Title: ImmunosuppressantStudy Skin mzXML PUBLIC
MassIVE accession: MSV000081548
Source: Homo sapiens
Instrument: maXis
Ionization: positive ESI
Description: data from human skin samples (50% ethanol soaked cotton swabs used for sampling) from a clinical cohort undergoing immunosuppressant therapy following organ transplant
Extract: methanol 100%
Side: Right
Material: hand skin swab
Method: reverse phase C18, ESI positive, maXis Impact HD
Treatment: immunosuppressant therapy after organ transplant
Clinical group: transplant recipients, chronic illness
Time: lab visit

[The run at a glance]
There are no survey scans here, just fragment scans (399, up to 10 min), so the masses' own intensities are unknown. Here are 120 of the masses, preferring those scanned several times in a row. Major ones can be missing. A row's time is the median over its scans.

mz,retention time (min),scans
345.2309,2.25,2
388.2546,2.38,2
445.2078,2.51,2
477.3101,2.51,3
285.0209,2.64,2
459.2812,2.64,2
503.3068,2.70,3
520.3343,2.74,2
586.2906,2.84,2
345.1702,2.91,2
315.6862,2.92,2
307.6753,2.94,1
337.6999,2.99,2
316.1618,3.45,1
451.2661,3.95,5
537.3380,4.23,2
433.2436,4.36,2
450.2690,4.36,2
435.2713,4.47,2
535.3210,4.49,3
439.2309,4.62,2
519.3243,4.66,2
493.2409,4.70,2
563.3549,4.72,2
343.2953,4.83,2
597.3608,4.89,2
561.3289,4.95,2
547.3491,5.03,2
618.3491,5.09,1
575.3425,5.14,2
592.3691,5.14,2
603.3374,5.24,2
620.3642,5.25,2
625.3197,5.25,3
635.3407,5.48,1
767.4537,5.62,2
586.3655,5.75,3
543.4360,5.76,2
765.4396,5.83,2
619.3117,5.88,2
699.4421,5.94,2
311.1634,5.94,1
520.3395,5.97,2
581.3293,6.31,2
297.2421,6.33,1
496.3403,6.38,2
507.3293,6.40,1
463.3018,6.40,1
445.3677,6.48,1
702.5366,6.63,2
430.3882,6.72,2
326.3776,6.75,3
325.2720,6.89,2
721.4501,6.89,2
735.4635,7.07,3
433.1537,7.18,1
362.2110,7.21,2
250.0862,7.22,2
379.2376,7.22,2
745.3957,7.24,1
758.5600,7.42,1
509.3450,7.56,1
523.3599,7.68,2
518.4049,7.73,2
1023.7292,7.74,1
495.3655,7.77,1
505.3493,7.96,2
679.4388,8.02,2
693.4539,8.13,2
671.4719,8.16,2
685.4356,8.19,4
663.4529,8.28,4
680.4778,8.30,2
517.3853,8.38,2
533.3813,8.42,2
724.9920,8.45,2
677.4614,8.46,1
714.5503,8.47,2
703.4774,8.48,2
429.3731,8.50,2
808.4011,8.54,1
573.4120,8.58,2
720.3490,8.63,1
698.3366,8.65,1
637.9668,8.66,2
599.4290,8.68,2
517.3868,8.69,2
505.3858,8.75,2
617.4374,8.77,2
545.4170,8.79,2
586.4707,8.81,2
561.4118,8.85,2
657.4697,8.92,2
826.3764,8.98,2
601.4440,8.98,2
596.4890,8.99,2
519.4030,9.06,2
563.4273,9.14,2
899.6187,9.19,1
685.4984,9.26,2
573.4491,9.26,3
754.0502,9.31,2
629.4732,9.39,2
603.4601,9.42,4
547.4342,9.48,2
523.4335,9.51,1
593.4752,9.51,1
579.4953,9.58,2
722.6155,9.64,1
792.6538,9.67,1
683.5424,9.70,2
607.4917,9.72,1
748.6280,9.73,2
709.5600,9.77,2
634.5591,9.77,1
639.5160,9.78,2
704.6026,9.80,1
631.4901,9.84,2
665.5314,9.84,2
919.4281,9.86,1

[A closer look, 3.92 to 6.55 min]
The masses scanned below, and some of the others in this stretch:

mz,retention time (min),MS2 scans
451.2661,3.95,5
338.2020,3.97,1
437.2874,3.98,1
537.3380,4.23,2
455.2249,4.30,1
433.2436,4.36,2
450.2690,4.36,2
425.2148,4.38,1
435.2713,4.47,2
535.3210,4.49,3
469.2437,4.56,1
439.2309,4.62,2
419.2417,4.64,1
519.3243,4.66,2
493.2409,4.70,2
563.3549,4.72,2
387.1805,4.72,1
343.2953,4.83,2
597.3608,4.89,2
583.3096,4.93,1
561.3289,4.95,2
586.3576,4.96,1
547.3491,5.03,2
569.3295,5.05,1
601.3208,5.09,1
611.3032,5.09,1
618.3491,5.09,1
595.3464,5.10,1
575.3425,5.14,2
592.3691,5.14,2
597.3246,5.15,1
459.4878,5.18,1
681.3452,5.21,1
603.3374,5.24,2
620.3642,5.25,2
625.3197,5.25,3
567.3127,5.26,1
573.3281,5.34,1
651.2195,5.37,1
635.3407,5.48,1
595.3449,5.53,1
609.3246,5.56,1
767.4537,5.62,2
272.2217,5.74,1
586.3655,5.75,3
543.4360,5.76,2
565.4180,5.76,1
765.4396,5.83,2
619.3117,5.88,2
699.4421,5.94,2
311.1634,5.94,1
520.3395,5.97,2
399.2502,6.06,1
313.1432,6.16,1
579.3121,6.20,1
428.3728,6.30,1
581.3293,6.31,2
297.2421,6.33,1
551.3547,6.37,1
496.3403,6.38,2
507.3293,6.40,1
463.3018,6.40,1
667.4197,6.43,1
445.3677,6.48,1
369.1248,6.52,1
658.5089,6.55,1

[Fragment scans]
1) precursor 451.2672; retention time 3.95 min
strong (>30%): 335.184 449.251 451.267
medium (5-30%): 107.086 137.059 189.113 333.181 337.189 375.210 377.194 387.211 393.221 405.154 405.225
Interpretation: Precursor loses C2H6O to 405.225. Low-mass fragments fit 107.086 C8H11+.

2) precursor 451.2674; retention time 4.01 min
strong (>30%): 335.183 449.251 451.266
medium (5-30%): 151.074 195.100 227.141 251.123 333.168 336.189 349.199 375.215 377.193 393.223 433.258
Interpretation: Precursor loses H2O to 433.258. Ranked ion formulas (unconfirmed): C23H40NaO7+ 0.24.

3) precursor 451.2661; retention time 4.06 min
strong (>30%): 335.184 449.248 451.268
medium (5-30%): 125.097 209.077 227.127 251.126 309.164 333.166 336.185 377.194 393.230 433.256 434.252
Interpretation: Precursor loses H2O to 433.256. Low-mass fragments fit 125.097 C8H13O+.

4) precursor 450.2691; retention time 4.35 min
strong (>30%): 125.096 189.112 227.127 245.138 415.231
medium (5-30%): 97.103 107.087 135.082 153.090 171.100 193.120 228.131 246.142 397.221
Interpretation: Ion formula probably C21H40NO9+.
Annotated peaks: 415.231: C21H35O8+; 397.221: C21H33O7+; 245.138: C12H21O5+; 227.127: C12H19O4+; 189.112: C9H17O4+; 153.090: C9H13O2+; 125.096: C8H13O+

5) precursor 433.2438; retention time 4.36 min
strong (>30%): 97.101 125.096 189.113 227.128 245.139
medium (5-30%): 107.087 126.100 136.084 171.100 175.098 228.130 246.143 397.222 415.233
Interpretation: Reads as magnesium adduct ion (MgC18H39N3O5S+). Confidence 0.54.

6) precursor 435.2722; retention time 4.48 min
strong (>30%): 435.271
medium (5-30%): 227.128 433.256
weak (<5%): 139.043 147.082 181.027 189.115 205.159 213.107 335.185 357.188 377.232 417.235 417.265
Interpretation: No annotation.

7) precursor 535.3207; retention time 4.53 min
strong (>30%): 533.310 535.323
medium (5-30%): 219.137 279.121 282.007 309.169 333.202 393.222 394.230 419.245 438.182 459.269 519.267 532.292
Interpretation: Unassigned.

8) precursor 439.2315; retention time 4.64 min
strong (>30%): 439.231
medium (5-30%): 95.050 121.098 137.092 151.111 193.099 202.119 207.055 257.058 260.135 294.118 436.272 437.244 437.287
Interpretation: Low-mass fragments fit 95.050 C6H7O+.

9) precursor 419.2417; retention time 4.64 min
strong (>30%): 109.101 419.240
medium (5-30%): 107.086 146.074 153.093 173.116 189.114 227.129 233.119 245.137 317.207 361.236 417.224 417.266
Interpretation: Low-mass fragments fit 109.101 C8H13+, 107.086 C8H11+.

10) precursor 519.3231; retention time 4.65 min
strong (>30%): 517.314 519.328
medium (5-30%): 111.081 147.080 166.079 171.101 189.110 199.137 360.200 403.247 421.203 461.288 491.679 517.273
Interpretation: Low-mass fragments fit 111.081 C7H11O+.

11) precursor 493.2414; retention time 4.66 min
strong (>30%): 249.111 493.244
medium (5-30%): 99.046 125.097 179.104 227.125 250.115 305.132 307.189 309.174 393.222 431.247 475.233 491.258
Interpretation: Precursor loses H2O to 475.233. Low-mass fragments fit 125.097 C8H13O+.

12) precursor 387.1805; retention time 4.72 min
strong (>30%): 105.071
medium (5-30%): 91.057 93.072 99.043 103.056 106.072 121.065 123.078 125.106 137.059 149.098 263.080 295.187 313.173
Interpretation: C22H27O6+; most likely C22H26O6 as [M+H]+. No structure assigned. Confidence 0.80.
Annotated peaks: 137.059: C8H9O2+; 121.065: C8H9O+; 105.071: C8H9+
Chance of each structure for C22H26O6 [M+H]+: Cc1ccc(C2OC3COC(c4ccc(C)cc4)OC3C(C(O)CO)O2)cc1, p=0.43; Cc1ccccc1C1OC2COC(c3ccccc3C)OC2C(C(O)CO)O1, p=0.05; Cc1cccc(C2OC3COC(c4cccc(C)c4)OC3C(C(O)CO)O2)c1, p=0.05; Cc1ccc(C2OC3COC(c4ccccc4C)OC3C(C(O)CO)O2)cc1, p=0.04; other, p=0.43

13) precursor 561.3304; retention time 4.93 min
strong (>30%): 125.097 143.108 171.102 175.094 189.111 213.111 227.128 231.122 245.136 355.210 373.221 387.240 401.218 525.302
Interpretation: Unassigned.

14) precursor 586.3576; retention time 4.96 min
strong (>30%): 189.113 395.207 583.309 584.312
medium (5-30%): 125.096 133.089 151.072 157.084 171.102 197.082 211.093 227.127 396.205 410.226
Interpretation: Ion formula probably C28H53NNaO10+. This ion alone may not settle the call.

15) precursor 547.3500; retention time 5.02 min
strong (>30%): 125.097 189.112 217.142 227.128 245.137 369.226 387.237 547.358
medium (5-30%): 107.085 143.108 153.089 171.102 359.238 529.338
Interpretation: C28H51O10+; most likely C28H50O10 as [M+H]+. No structure assigned. Confidence 0.81.
Annotated peaks: 529.338: C28H49O9+; 387.237: C20H35O7+; 369.226: C20H33O6+; 245.137: C12H21O5+; 227.128: C12H19O4+; 189.112: C9H17O4+; 171.102: C9H15O3+; 143.108: C8H15O2+; 125.097: C8H13O+; 107.085: C8H11+

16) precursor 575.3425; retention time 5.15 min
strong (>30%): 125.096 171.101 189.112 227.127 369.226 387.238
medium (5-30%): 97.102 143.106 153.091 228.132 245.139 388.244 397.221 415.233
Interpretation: Ion formula probably C29H51O11+.
Annotated peaks: 415.233: C21H35O8+; 397.221: C21H33O7+; 387.238: C20H35O7+; 369.226: C20H33O6+; 245.139: C12H21O5+; 227.127: C12H19O4+; 189.112: C9H17O4+; 171.101: C9H15O3+; 153.091: C9H13O2+; 143.106: C8H15O2+; 125.096: C8H13O+; 97.102: C7H13+

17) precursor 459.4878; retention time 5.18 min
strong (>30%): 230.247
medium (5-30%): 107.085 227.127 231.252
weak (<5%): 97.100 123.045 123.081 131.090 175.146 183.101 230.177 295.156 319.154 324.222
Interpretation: Ion formula probably C28H63N2O2+. This scan alone may not settle the call. Confidence 0.68.
Annotated peaks: 230.247: C14H32NO+; 107.085: C8H11+

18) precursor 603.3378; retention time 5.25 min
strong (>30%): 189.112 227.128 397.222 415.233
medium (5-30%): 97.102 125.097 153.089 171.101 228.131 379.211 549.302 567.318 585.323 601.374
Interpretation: Ion formula probably C30H51O12+.
Annotated peaks: 567.318: C30H47O10+; 415.233: C21H35O8+; 397.222: C21H33O7+; 379.211: C21H31O6+; 227.128: C12H19O4+; 189.112: C9H17O4+; 171.101: C9H15O3+; 125.097: C8H13O+; 97.102: C7H13+

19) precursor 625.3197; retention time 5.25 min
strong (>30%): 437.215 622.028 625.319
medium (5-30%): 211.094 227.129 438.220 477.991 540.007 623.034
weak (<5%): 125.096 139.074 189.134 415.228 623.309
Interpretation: Composition C30H50NaO12+; not identified further.

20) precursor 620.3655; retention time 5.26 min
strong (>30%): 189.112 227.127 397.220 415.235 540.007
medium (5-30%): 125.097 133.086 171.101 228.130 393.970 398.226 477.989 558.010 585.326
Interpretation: Ion formula probably C30H54NO12+.
Annotated peaks: 585.326: C30H49O11+; 415.235: C21H35O8+; 397.220: C21H33O7+; 227.127: C12H19O4+; 189.112: C9H17O4+; 171.101: C9H15O3+; 125.097: C8H13O+

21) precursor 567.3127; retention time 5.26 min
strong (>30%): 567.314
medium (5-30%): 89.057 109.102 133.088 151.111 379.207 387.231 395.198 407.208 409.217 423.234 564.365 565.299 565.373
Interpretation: Low-mass fragments fit 109.102 C8H13+.

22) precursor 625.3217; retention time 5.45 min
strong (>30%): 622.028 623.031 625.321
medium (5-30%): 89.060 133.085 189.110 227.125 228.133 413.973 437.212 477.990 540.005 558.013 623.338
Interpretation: Composition C30H50NaO12+; not identified further. Much of the strong signal is not assigned to this ion.

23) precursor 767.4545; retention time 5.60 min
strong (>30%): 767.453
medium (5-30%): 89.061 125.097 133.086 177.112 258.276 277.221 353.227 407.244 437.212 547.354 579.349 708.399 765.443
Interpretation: Ion formula probably C39H68NaO13+. This ion alone may not settle the call.

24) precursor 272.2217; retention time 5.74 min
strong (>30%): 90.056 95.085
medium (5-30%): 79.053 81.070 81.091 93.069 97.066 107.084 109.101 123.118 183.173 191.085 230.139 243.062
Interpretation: Ion formula probably C15H30NO3+. This spectrum alone may not be enough to confirm it. Confidence 0.64.
Annotated peaks: 123.118: C9H15+; 109.101: C8H13+; 95.085: C7H11+; 93.069: C7H9+; 81.070: C6H9+

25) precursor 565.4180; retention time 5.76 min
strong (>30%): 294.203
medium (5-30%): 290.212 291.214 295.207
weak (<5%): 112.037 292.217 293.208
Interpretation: Ion formula probably C30H58N2NaO6+. Confidence 0.62.
Annotated peaks: 294.203: C15H29NNaO3+; 290.212: C18H28NO2+

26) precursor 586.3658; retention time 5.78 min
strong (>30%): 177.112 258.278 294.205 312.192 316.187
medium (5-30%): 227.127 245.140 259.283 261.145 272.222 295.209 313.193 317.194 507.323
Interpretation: Unknown.

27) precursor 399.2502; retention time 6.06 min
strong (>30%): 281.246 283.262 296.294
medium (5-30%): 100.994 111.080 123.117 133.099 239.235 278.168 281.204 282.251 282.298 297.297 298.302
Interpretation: Ion formula probably C18H40O7P+. This scan alone may not settle the call.

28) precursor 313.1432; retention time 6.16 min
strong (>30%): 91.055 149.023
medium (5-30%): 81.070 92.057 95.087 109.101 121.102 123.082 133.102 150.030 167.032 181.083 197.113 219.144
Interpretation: Composition C19H21O4+; not identified further. This scan alone may not settle the call.

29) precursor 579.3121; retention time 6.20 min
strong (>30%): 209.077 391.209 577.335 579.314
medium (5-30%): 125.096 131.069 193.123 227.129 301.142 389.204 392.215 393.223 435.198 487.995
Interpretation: Low-mass fragments fit 125.096 C8H13O+.

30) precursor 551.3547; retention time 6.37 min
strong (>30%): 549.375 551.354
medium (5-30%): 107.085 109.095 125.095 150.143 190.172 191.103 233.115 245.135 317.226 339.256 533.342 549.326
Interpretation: Ion formula probably C29H52NaO8+. This ion alone may not settle the call.

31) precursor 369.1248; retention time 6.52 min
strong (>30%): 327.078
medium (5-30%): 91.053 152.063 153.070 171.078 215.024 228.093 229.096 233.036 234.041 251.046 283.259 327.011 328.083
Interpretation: C21H22O4P+; most likely C21H21O4P as [M+H]+. No structure assigned. Confidence 0.92. Class: Organic phosphoric acids and derivatives. This scan alone may not settle the call.
Annotated peaks: 327.078: C18H16O4P+; 251.046: C12H12O4P+; 233.036: C12H10O3P+; 153.070: C12H9+; 152.063: C12H8+•; 91.053: C7H7+

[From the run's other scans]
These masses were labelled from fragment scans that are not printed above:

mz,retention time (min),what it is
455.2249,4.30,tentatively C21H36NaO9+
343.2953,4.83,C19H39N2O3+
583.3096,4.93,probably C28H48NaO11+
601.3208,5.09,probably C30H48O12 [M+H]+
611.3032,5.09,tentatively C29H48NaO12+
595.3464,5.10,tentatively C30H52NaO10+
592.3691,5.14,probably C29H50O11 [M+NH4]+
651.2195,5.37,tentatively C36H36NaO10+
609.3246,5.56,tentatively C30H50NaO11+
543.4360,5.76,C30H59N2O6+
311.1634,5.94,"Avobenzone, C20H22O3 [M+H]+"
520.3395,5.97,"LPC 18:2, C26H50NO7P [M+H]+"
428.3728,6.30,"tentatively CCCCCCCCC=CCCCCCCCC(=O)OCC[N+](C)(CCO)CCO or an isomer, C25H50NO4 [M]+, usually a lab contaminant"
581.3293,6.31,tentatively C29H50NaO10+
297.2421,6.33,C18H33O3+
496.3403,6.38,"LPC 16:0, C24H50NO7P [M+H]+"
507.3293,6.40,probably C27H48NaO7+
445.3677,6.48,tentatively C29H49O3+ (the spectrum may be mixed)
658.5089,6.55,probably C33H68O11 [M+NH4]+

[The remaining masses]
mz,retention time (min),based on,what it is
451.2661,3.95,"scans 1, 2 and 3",not assigned
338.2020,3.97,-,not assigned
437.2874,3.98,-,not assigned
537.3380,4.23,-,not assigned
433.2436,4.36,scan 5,probably a magnesium adduct ion
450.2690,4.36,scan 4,tentatively C21H40NO9+
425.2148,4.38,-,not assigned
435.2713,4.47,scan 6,not assigned
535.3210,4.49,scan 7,not assigned
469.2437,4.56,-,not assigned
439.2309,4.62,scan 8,not assigned
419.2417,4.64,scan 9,not assigned
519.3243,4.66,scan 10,not assigned
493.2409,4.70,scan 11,not assigned
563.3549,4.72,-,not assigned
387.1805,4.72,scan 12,probably C22H26O6 [M+H]+
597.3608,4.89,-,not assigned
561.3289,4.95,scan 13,not assigned
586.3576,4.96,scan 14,tentatively C28H53NNaO10+
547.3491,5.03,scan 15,probably C28H50O10 [M+H]+
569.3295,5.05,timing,probably [M+Na]+ of the molecule that gives 547.3491 (C28H50O10)
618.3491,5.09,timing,probably [M+NH4]+ of the molecule that gives 601.3208 (C30H48O12)
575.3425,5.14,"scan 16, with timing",probably [M+H]+ of the molecule that gives 592.3691 (C29H50O11)
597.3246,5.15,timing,probably [M+Na]+ of the molecule that gives 592.3691 (C29H50O11)
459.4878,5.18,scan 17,tentatively C28H63N2O2+
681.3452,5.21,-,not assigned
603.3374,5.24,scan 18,tentatively C30H51O12+
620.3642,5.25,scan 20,tentatively C30H54NO12+
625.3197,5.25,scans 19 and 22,probably C30H50NaO12+
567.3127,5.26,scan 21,not assigned
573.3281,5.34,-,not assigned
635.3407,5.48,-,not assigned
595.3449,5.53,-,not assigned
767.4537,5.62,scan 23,tentatively C39H68NaO13+
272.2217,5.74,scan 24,tentatively C15H30NO3+
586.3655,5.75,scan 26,not assigned
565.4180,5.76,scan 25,tentatively C30H58N2NaO6+
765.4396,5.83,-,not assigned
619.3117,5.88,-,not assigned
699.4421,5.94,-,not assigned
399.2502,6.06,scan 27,tentatively C18H40O7P+
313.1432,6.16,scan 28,probably C19H21O4+
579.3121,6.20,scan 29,not assigned
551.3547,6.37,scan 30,tentatively C29H52NaO8+
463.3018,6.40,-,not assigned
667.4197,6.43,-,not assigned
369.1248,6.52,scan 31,probably C21H21O4P [M+H]+

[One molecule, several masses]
- At 5.03 min, 2 masses probably come from one molecule, C28H50O10: 547.3491 [M+H]+ and 569.3295 [M+Na]+.
- At 5.09 min, 2 masses probably come from one molecule, C30H48O12: 601.3208 [M+H]+ and 618.3491 [M+NH4]+.
- At 5.14 min, 3 masses probably come from one molecule, C29H50O11: 592.3691 [M+NH4]+, 575.3425 [M+H]+ and 597.3246 [M+Na]+.